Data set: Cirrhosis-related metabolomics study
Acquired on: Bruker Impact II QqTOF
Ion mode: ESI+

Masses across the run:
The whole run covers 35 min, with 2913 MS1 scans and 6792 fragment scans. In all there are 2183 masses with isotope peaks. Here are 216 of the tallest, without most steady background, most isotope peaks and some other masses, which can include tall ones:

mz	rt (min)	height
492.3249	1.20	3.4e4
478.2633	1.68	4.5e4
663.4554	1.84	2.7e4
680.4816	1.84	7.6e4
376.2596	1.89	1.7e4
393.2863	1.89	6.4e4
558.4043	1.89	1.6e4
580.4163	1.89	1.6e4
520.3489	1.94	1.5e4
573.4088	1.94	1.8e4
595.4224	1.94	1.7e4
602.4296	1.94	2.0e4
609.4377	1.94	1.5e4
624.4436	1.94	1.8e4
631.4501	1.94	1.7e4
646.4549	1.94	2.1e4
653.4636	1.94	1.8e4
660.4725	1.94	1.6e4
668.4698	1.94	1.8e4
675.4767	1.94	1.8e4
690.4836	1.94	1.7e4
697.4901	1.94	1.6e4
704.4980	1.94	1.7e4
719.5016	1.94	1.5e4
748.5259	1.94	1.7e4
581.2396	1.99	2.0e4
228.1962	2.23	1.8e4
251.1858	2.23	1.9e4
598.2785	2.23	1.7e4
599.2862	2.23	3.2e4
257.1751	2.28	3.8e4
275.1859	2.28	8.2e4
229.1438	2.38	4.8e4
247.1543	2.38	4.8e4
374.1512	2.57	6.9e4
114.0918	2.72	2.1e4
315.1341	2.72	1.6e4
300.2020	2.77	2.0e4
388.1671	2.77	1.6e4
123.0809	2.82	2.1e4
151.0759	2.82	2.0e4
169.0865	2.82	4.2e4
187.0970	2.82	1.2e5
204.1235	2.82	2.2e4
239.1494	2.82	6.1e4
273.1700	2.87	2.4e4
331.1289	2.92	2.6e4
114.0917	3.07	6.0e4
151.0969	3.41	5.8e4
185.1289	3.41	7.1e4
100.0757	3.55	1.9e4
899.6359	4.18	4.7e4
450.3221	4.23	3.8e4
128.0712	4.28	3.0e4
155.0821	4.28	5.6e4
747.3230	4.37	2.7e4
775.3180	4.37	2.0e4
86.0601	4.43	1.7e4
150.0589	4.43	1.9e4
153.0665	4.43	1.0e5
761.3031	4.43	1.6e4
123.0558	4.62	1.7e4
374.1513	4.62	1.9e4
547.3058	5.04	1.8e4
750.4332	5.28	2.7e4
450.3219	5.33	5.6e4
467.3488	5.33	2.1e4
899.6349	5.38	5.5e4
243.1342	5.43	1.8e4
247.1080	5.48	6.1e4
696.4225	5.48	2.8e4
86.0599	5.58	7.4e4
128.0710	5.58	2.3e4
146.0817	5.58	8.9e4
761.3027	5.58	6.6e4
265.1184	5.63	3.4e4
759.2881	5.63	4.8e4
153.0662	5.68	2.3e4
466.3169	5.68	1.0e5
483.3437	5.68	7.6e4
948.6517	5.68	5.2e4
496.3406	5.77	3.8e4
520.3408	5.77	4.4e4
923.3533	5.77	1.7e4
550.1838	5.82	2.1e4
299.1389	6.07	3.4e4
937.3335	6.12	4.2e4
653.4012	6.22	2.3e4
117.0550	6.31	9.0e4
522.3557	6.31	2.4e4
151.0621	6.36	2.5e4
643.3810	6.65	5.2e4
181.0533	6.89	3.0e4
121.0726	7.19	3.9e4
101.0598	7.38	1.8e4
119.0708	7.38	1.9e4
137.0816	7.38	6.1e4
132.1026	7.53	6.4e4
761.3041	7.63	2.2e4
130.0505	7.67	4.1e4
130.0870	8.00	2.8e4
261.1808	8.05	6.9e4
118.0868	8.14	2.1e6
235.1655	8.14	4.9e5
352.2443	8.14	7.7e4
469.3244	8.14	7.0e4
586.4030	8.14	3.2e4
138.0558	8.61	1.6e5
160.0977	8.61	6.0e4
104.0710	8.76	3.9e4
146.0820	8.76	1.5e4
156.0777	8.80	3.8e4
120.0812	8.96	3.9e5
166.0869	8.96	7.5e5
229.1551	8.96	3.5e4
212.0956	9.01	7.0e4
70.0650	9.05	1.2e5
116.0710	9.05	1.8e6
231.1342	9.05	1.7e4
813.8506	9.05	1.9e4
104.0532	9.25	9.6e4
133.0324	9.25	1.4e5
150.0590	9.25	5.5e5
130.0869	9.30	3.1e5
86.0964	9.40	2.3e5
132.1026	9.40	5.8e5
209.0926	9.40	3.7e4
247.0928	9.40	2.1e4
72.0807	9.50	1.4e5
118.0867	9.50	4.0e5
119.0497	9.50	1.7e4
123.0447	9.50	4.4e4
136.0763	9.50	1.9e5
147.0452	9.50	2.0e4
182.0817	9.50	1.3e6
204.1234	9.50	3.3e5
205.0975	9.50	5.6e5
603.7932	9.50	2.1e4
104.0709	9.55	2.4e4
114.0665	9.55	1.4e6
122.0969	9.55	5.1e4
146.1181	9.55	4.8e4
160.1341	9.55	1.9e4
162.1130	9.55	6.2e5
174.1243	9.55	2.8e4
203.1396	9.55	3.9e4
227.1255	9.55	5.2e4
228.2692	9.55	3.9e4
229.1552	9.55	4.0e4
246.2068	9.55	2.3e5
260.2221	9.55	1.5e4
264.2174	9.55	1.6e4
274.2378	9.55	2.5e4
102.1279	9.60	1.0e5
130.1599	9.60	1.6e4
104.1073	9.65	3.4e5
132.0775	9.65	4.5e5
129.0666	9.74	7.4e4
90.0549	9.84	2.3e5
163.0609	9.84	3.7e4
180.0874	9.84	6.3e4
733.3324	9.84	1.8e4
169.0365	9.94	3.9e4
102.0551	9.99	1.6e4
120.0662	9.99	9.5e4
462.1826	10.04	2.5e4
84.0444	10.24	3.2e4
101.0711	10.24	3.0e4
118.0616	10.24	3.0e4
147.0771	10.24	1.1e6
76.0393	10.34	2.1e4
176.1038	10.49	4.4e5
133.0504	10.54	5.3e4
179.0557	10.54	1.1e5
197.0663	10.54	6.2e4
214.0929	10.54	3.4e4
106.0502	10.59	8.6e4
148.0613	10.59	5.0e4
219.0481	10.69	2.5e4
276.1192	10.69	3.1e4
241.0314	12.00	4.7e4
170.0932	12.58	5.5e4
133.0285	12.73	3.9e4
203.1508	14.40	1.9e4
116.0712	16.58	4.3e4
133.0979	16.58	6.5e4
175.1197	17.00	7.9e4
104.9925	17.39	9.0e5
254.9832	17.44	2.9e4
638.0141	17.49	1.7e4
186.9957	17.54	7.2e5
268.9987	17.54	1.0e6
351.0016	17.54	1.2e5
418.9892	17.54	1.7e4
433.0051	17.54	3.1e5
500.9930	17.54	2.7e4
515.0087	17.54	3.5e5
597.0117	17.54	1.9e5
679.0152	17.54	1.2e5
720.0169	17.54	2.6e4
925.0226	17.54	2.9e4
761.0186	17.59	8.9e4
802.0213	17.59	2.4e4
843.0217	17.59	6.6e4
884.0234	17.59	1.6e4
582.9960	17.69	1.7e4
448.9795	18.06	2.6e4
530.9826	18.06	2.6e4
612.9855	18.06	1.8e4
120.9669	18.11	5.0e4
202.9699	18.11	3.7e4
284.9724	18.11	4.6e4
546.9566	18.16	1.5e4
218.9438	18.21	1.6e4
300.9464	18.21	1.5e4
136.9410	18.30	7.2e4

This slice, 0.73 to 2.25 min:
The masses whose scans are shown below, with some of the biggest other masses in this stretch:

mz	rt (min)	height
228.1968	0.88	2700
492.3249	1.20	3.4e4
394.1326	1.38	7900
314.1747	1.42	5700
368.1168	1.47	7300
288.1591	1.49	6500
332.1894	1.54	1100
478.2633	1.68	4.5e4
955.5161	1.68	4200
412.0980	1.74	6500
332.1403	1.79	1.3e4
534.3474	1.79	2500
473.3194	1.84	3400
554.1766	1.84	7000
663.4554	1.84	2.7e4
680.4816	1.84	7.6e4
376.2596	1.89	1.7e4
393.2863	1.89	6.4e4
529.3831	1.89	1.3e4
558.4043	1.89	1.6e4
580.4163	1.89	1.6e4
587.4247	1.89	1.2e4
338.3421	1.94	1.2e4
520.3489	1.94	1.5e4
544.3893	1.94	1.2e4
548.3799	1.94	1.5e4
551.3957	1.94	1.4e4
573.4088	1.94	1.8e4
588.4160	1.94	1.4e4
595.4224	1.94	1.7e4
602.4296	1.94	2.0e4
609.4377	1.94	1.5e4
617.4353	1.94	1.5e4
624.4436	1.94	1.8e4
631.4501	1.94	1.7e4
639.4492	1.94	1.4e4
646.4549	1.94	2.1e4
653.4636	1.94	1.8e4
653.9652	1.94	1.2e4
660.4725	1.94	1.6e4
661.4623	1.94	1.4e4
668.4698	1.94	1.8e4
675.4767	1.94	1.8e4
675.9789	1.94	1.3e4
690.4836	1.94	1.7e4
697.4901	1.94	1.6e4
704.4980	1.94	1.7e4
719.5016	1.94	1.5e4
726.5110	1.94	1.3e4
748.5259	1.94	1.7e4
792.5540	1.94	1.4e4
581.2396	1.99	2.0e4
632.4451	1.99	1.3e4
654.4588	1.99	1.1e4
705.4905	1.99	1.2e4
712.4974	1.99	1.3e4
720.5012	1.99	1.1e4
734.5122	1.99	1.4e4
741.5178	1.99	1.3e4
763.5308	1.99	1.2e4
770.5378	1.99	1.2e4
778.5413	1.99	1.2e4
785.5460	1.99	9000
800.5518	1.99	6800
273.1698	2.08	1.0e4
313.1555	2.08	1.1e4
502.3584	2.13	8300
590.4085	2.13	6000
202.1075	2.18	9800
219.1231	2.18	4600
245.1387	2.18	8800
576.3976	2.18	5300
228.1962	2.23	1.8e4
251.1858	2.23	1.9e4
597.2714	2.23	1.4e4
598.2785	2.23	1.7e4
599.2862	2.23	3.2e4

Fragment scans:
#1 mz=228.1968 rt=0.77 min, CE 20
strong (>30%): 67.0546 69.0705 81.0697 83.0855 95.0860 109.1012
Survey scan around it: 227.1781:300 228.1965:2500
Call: The ion is C13H26NO2+. Confidence 1.00.
Peaks:
  109.1012 = C8H13+
  95.0860 = C7H11+
  83.0855 = C6H11+
  81.0697 = C6H9+
  69.0705 = C5H9+
  67.0546 = C5H7+

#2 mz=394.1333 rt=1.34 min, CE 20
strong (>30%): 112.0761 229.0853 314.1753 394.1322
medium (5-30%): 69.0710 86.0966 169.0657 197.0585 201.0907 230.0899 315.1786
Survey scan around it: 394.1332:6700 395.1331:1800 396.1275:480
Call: Losses from the precursor: SO3 to 314.1753. Fragments with one fitting formula: 86.0966 C5H12N+, 69.0710 C5H9+. Formula: undetermined. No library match.

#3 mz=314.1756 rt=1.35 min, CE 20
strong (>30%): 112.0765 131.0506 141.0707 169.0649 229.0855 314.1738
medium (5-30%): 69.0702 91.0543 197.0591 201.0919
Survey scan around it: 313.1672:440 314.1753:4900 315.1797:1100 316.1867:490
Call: The ion is C19H24NO3+. Confidence 1.00. Likely class: Phenols.
Peaks:
  314.1738 = C19H24NO3+ (precursor)
  229.0855 = C14H13O3+
  201.0919 = C13H13O2+
  197.0591 = C13H9O2+
  169.0649 = C12H9O+
  141.0707 = C11H9+
  131.0506 = C9H7O+
  112.0765 = C6H10NO+
  91.0543 = C7H7+
  69.0702 = C5H9+

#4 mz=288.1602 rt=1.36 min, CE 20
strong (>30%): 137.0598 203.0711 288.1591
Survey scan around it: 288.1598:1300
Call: The ion is C17H22NO3+. Confidence 0.91.
Peaks:
  288.1591 = C17H22NO3+ (precursor)
  203.0711 = C12H11O3+
  137.0598 = C8H9O2+

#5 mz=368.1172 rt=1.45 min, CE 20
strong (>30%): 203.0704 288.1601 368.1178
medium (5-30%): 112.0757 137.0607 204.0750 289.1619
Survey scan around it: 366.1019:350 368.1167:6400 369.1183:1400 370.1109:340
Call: C17H22NO6S+; most likely C17H21NO6S as [M+H]+. No structure assigned. Confidence 0.99.
Chance of each structure for C17H21NO6S [M+H]+:
  COc1cc(C=CC=CC(=O)N2CCCCC2)ccc1OS(=O)(=O)O (in silico): 0.21
  something else: 0.79
Peaks:
  368.1178 = C17H22NO6S+ (precursor)
  288.1601 = C17H22NO3+
  203.0704 = C12H11O3+
  137.0607 = C8H9O2+
  112.0757 = C6H10NO+

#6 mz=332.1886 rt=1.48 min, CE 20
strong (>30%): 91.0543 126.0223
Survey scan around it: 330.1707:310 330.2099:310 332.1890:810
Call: Tentative composition C19H26NO4+. This ion alone may not settle the call. Some main peaks are unassigned, so the spectrum may be mixed.

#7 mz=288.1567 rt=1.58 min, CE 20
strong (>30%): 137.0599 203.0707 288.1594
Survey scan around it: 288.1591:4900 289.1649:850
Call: Elutes with scan 5, which has this ion among its fragments, so it may be a piece broken off in the ion source. From this scan alone: The ion is C17H22NO3+. Confidence 0.91.
Peaks:
  288.1594 = C17H22NO3+ (precursor)
  203.0707 = C12H11O3+
  137.0599 = C8H9O2+

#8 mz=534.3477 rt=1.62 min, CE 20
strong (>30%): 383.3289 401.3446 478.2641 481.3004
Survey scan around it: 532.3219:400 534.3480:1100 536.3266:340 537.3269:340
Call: Tentative composition C27H52NO7S+.

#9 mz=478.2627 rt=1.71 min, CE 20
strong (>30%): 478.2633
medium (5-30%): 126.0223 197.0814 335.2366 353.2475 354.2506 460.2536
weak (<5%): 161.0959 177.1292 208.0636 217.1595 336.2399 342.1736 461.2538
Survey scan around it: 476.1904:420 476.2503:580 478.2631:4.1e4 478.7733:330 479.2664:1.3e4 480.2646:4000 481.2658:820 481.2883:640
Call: C26H40NO5S+; most likely C26H39NO5S as [M+H]+. No structure assigned. Confidence 0.84.
Chance of each structure:
  CC(CCC(=O)NCCS(=O)(=O)O)C1CCC2C3C=CC4=CC(=O)CCC4(C)C3CCC12C as [M+H]+ (in silico): 0.19
  CC(CCC(=O)NCCS(=O)(=O)O)C1CCC2C3C(O)CC4=CC(=O)CCC4(C)C3CCC12C as [M+H-H2O]+: 0.06
  something else: 0.75
Peaks:
  478.2633 = C26H40NO5S+ (precursor)
  460.2536 = C26H38NO4S+
  353.2475 = C24H33O2+
  335.2366 = C24H31O+
  217.1595 = C15H21O+
  208.0636 = C7H14NO4S+
  197.0814 = C10H13O4+
  177.1292 = C12H17O+
  161.0959 = C11H13O+
  126.0223 = C2H8NO3S+

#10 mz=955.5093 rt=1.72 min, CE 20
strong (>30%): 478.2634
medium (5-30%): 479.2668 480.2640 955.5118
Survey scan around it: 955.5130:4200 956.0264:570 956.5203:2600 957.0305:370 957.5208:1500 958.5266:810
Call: Appears at about the same time as scan 9, and the two masses fit one molecule, C26H39NO5S, as [M+H]+ there and [2M+H]+ here. That would make the ion C52H79N2O10S2+.

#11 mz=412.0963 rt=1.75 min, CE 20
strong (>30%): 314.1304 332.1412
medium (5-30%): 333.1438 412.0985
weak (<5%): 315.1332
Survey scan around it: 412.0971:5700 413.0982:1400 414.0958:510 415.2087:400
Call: [M+H]+ of C17H18FN3O6S, probably sulfociprofloxacin, O=C(O)c1cn(C2CC2)c2cc(N3CCN(S(=O)(=O)O)CC3)c(F)cc2c1=O. Confidence 0.77.
Chance of each structure for C17H18FN3O6S [M+H]+:
  sulfociprofloxacin, O=C(O)c1cn(C2CC2)c2cc(N3CCN(S(=O)(=O)O)CC3)c(F)cc2c1=O: 0.77
  something else: 0.23
Peaks:
  412.0985 = C17H19FN3O6S+ (precursor)
  332.1412 = C17H19FN3O3+ (piece *N1CCN(c2cc3c(cc2F)c(=O)c(C(=O)O)cn3C2CC2)CC1)
  314.1304 = C17H17FN3O2+

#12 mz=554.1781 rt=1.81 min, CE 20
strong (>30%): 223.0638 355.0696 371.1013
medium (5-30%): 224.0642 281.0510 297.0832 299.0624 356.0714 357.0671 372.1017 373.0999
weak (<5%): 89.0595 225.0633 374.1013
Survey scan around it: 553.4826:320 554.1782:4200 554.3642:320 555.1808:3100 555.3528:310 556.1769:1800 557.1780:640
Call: Likely siloxane background ion. Confidence 0.95.

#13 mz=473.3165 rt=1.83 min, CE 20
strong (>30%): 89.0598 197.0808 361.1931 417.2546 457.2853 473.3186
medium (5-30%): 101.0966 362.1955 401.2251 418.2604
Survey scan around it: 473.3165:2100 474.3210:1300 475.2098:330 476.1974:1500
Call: Losses from the precursor: C4H8 to 417.2546. Fragments with one fitting formula: 89.0598 C4H9O2+. Formula: undetermined. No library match.

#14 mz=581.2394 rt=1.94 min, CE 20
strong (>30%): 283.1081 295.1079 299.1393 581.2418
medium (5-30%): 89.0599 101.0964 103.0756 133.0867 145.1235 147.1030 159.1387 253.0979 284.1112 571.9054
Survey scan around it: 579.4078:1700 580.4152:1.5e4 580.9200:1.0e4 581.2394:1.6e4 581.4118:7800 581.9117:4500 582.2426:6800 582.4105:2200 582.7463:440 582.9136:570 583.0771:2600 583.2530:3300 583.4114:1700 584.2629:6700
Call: Fragments with one fitting formula: 89.0599 C4H9O2+. Formula: undetermined. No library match. The spectrum may be mixed.

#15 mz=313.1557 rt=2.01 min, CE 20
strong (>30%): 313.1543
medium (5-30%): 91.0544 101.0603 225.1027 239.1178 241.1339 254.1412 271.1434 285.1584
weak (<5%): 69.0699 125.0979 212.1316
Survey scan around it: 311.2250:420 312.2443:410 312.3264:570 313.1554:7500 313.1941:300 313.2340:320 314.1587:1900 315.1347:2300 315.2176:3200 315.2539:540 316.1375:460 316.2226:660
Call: The ion is C18H21N2O3+. Confidence 0.92.
Peaks:
  313.1543 = C18H21N2O3+ (precursor)
  285.1584 = C17H21N2O2+
  271.1434 = C16H19N2O2+
  241.1339 = C15H17N2O+
  239.1178 = C15H15N2O+
  225.1027 = C14H13N2O+
  125.0979 = C8H13O+
  101.0603 = C5H9O2+
  91.0544 = C7H7+
  69.0699 = C5H9+

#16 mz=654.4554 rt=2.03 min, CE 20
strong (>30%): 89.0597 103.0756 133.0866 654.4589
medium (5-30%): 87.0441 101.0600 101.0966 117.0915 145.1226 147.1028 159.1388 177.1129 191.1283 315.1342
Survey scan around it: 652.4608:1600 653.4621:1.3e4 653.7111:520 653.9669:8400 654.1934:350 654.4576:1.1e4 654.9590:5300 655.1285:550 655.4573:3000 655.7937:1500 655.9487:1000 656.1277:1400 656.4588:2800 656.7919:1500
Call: Fragments with one fitting formula: 89.0597 C4H9O2+, 87.0441 C4H7O2+. Candidate ion formulas, none certain: C36H64NO9+ 0.16. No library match. The spectrum may be mixed.

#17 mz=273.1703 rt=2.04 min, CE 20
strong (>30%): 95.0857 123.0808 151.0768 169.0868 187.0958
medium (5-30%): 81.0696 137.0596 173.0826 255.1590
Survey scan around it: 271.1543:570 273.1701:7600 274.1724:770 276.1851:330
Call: The ion is C14H25O5+. Confidence 0.99.
Peaks:
  255.1590 = C14H23O4+
  187.0958 = C9H15O4+
  173.0826 = C8H13O4+
  169.0868 = C9H13O3+
  137.0596 = C8H9O2+
  123.0808 = C8H11O+
  95.0857 = C7H11+
  81.0696 = C6H9+

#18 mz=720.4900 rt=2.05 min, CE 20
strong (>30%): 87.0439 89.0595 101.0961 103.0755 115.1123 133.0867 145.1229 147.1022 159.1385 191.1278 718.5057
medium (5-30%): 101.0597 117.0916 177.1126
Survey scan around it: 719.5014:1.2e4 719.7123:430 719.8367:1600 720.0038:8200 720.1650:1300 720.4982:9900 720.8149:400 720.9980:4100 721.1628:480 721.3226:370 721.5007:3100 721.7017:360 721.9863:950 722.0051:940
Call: Fragments with one fitting formula: 89.0595 C4H9O2+, 87.0439 C4H7O2+. Candidate ion formulas, none certain: C37H70NO12+ 0.10. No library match.

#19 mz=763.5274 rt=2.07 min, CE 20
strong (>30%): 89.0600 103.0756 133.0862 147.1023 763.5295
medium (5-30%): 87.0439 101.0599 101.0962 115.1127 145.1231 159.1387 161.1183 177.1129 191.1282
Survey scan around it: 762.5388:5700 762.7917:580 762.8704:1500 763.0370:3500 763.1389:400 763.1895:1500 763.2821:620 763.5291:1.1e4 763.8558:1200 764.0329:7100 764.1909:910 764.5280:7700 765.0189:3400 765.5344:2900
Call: Likely multiply charged ion. This ion alone may not settle the call. Confidence 0.90. The spectrum may be mixed.

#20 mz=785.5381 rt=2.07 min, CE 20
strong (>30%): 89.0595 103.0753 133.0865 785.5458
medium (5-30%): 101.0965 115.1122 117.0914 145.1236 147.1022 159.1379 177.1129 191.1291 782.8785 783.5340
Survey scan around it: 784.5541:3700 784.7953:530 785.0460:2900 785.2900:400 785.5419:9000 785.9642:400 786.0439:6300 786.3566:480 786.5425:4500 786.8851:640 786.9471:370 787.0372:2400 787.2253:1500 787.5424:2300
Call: Likely multiply charged ion. This ion alone may not settle the call. Confidence 0.90. The spectrum may be mixed.

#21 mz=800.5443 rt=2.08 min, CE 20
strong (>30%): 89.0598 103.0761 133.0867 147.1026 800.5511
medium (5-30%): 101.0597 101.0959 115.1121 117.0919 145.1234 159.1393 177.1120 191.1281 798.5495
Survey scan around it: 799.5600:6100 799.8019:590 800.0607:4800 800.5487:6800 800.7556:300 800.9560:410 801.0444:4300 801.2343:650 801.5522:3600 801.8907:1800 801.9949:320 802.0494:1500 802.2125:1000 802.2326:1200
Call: Fragments with one fitting formula: 89.0598 C4H9O2+. Formula: undetermined. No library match. The spectrum may be mixed.

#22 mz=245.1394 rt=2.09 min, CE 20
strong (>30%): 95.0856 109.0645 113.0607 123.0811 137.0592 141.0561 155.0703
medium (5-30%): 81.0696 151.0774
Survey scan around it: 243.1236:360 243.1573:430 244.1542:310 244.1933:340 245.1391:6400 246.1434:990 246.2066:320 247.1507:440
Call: The ion is C12H21O5+. A better scan would help confirm this. Confidence 0.96.
Peaks:
  155.0703 = C8H11O3+
  151.0774 = C9H11O2+
  141.0561 = C7H9O3+
  123.0811 = C8H11O+
  113.0607 = C6H9O2+
  109.0645 = C7H9O+
  95.0856 = C7H11+
  81.0696 = C6H9+

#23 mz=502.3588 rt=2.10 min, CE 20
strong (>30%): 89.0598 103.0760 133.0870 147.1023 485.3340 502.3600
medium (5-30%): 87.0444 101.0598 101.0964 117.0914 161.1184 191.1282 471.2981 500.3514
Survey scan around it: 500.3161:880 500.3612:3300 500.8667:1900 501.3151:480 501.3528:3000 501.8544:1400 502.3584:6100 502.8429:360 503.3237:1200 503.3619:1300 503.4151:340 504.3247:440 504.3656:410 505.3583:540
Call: C23H52NO10+; most likely C23H48O10 as [M+NH4]+. No structure assigned. Confidence 0.91. Likely class: Organooxygen compounds.
Chance of each structure for C23H48O10 [M+NH4]+:
  CCCCOCCOCCOCCOCCOCCOCCOCCOCCOCCOC: 0.18
  something else: 0.82
Peaks:
  502.3600 = C23H52NO10+ (precursor)
  485.3340 = C23H49O10+
  191.1282 = C9H19O4+
  161.1184 = C8H17O3+
  147.1023 = C7H15O3+
  133.0870 = C6H13O3+
  117.0914 = C6H13O2+
  103.0760 = C5H11O2+
  101.0964 = C6H13O+
  101.0598 = C5H9O2+
  89.0598 = C4H9O2+
  87.0444 = C4H7O2+

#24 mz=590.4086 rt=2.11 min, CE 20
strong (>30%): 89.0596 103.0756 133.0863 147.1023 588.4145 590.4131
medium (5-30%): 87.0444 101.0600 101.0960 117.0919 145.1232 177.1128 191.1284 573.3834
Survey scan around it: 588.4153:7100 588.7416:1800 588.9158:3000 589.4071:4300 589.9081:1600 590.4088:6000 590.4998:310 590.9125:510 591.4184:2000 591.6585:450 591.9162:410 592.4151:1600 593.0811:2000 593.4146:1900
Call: C27H60NO12+; most likely C27H56O12 as [M+NH4]+. No structure assigned. Confidence 0.92.
Peaks:
  590.4131 = C27H60NO12+ (precursor)
  573.3834 = C27H57O12+
  191.1284 = C9H19O4+
  177.1128 = C8H17O4+
  147.1023 = C7H15O3+
  145.1232 = C8H17O2+
  133.0863 = C6H13O3+
  117.0919 = C6H13O2+
  103.0756 = C5H11O2+
  101.0960 = C6H13O+
  101.0600 = C5H9O2+
  89.0596 = C4H9O2+
  87.0444 = C4H7O2+

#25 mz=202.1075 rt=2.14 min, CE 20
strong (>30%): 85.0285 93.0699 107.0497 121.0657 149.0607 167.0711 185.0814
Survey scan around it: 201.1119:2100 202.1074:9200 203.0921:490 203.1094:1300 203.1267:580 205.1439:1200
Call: The ion is C9H16NO4+. Confidence 1.00.
Peaks:
  185.0814 = C9H13O4+
  167.0711 = C9H11O3+
  149.0607 = C9H9O2+
  121.0657 = C8H9O+
  107.0497 = C7H7O+
  93.0699 = C7H9+
  85.0285 = C4H5O2+

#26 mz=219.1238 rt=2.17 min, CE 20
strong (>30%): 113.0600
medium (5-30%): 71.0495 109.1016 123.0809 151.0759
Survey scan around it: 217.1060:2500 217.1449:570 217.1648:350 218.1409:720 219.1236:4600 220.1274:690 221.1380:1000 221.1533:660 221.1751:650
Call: Candidate ion formulas, none certain: C10H19O5+ 0.71. Top candidate: [M+H]+ of C10H18O5. Under C10H19O5+: fragments: 151.0759 C9H11O2+, 123.0809 C8H11O+, 113.0600 C6H9O2+, 109.1016 C8H13+, 71.0495 C4H7O+. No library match.

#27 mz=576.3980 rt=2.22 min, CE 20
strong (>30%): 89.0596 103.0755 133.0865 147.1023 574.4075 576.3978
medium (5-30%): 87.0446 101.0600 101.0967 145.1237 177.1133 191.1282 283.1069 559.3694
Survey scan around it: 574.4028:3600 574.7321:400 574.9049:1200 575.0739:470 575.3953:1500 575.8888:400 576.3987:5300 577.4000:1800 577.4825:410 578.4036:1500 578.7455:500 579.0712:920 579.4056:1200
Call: C26H58NO12+; most likely C26H54O12 as [M+NH4]+. No structure assigned. Confidence 0.93.
Chance of each structure for C26H54O12 [M+NH4]+:
  CCCCOCCOCCOCCOCCOCCOCCOCCOCCOCCOCCOCCO: 0.07
  CC(COCCOCCOCCOCCO)OCC(C)OCC(C)OCC(C)OCCOCCOCCO (in silico): 0.03
  something else: 0.90
Peaks:
  576.3978 = C26H58NO12+ (precursor)
  559.3694 = C26H55O12+
  191.1282 = C9H19O4+
  177.1133 = C8H17O4+
  147.1023 = C7H15O3+
  145.1237 = C8H17O2+
  133.0865 = C6H13O3+
  103.0755 = C5H11O2+
  101.0967 = C6H13O+
  101.0600 = C5H9O2+
  89.0596 = C4H9O2+
  87.0446 = C4H7O2+

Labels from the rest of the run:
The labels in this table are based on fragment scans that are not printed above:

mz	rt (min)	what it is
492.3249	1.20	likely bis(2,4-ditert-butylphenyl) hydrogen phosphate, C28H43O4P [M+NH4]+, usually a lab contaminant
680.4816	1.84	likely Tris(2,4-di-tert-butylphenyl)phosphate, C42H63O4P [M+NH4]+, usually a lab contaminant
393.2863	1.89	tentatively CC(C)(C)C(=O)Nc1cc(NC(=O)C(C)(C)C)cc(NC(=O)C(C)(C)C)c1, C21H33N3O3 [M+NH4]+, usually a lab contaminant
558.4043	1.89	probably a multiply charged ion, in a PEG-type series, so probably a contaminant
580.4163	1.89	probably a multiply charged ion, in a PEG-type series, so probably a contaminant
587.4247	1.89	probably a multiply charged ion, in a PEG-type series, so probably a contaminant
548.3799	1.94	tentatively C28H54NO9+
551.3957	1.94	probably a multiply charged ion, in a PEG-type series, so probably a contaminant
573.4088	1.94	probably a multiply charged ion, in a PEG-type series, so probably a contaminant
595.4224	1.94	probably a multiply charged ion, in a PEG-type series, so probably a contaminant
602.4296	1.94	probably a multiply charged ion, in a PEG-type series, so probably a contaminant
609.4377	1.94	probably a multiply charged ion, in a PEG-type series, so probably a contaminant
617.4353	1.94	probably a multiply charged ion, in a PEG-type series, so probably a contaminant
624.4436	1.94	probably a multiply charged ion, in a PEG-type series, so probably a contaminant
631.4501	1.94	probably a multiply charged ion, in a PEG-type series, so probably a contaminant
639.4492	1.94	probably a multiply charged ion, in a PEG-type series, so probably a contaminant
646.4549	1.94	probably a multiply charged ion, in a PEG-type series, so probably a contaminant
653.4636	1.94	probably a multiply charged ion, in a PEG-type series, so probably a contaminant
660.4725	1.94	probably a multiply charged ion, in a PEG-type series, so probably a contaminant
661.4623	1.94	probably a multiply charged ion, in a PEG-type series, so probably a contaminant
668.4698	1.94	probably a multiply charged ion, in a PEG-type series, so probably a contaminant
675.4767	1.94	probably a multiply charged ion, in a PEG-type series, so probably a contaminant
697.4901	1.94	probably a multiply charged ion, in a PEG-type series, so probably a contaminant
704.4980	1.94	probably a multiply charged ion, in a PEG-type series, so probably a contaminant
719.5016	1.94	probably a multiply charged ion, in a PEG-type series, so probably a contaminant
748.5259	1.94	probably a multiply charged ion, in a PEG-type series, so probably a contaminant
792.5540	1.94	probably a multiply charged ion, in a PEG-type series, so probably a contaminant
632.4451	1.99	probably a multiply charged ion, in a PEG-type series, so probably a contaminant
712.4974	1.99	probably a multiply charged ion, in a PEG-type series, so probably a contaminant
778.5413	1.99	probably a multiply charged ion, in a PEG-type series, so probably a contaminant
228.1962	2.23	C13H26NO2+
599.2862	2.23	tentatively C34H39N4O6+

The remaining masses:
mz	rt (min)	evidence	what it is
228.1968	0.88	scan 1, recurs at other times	C13H26NO2+ (perhaps background, or a peak's tail)
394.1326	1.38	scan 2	unknown
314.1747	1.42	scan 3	C19H24NO3+
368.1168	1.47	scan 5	probably C17H21NO6S [M+H]+
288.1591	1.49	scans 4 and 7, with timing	C17H22NO3+, probably an in-source fragment of the molecule that gives 368.1168 (C17H21NO6S)
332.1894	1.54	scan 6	tentatively C19H26NO4+ (the spectrum may be mixed)
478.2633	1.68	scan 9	probably C26H39NO5S [M+H]+
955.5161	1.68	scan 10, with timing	probably [2M+H]+ of the molecule that gives 478.2633 (C26H39NO5S)
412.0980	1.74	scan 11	likely sulfociprofloxacin, C17H18FN3O6S [M+H]+
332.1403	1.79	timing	probably an in-source fragment of the molecule that gives 412.0980 (likely sulfociprofloxacin)
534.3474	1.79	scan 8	tentatively C27H52NO7S+
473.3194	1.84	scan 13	unknown
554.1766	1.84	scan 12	probably a siloxane background ion
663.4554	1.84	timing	probably [M+H]+ of the molecule that gives 680.4816 (likely Tris(2,4-di-tert-butylphenyl)phosphate), usually a lab contaminant
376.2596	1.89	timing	probably [M+H]+ of the molecule that gives 393.2863 (C21H33N3O3), usually a lab contaminant
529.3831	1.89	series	probably a PEG-type polymer or detergent, one of a series with steps of C2H4O
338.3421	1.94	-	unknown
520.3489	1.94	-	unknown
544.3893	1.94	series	probably a PEG-type polymer or detergent, one of a series with steps of C2H4O
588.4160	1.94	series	probably a PEG-type polymer or detergent, one of a series with steps of C2H4O
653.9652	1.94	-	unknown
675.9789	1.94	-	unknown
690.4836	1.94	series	probably a PEG-type polymer or detergent, one of a series with steps of C2H4O
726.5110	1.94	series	probably a PEG-type polymer or detergent, one of a series with steps of C2H4O
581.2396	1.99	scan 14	unknown
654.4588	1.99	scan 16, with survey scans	probably an isotope peak of 653.4636
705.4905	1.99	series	probably a PEG-type polymer or detergent, one of a series with steps of C2H4O
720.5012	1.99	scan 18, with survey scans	probably an isotope peak of 719.5016
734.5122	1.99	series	probably a PEG-type polymer or detergent, one of a series with steps of C2H4O
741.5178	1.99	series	probably a PEG-type polymer or detergent, one of a series with steps of C2H4O
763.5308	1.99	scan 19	probably a multiply charged ion, in a PEG-type series, so probably a contaminant
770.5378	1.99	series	probably a PEG-type polymer or detergent, one of a series with steps of C2H4O
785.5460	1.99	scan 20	probably a multiply charged ion, in a PEG-type series, so probably a contaminant
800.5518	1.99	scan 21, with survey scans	probably an isotope peak of 799.5574
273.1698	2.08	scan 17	C14H25O5+
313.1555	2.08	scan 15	C18H21N2O3+
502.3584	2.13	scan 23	probably C23H48O10 [M+NH4]+, in a PEG-type series, so probably a contaminant
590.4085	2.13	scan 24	probably C27H56O12 [M+NH4]+, in a PEG-type series, so probably a contaminant
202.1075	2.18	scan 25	C9H16NO4+
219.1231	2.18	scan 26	unknown
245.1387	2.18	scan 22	probably C12H21O5+
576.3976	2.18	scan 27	probably C26H54O12 [M+NH4]+, in a PEG-type series, so probably a contaminant
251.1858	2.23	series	probably a PEG-type polymer or detergent, one of a series with steps of C2H4O
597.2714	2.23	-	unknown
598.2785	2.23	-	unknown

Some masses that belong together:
- At 1.47 min, 2 masses probably come from one molecule, C17H21NO6S: 368.1168 [M+H]+ and 288.1591 fragment.
- At 1.68 min, 2 masses probably come from one molecule, C26H39NO5S: 478.2633 [M+H]+ and 955.5161 [2M+H]+.
- At 1.74 min, 2 masses probably come from one molecule, likely sulfociprofloxacin (C17H18FN3O6S): 412.0980 [M+H]+ and 332.1403 fragment.
- At 1.84 min, 2 masses probably come from one molecule, likely Tris(2,4-di-tert-butylphenyl)phosphate (C42H63O4P), usually a lab contaminant: 680.4816 [M+NH4]+ and 663.4554 [M+H]+.
- At 1.89 min, 2 masses probably come from one molecule, tentatively CC(C)(C)C(=O)Nc1cc(NC(=O)C(C)(C)C)cc(NC(=O)C(C)(C)C)c1 (C21H33N3O3), usually a lab contaminant: 393.2863 [M+NH4]+ and 376.2596 [M+H]+.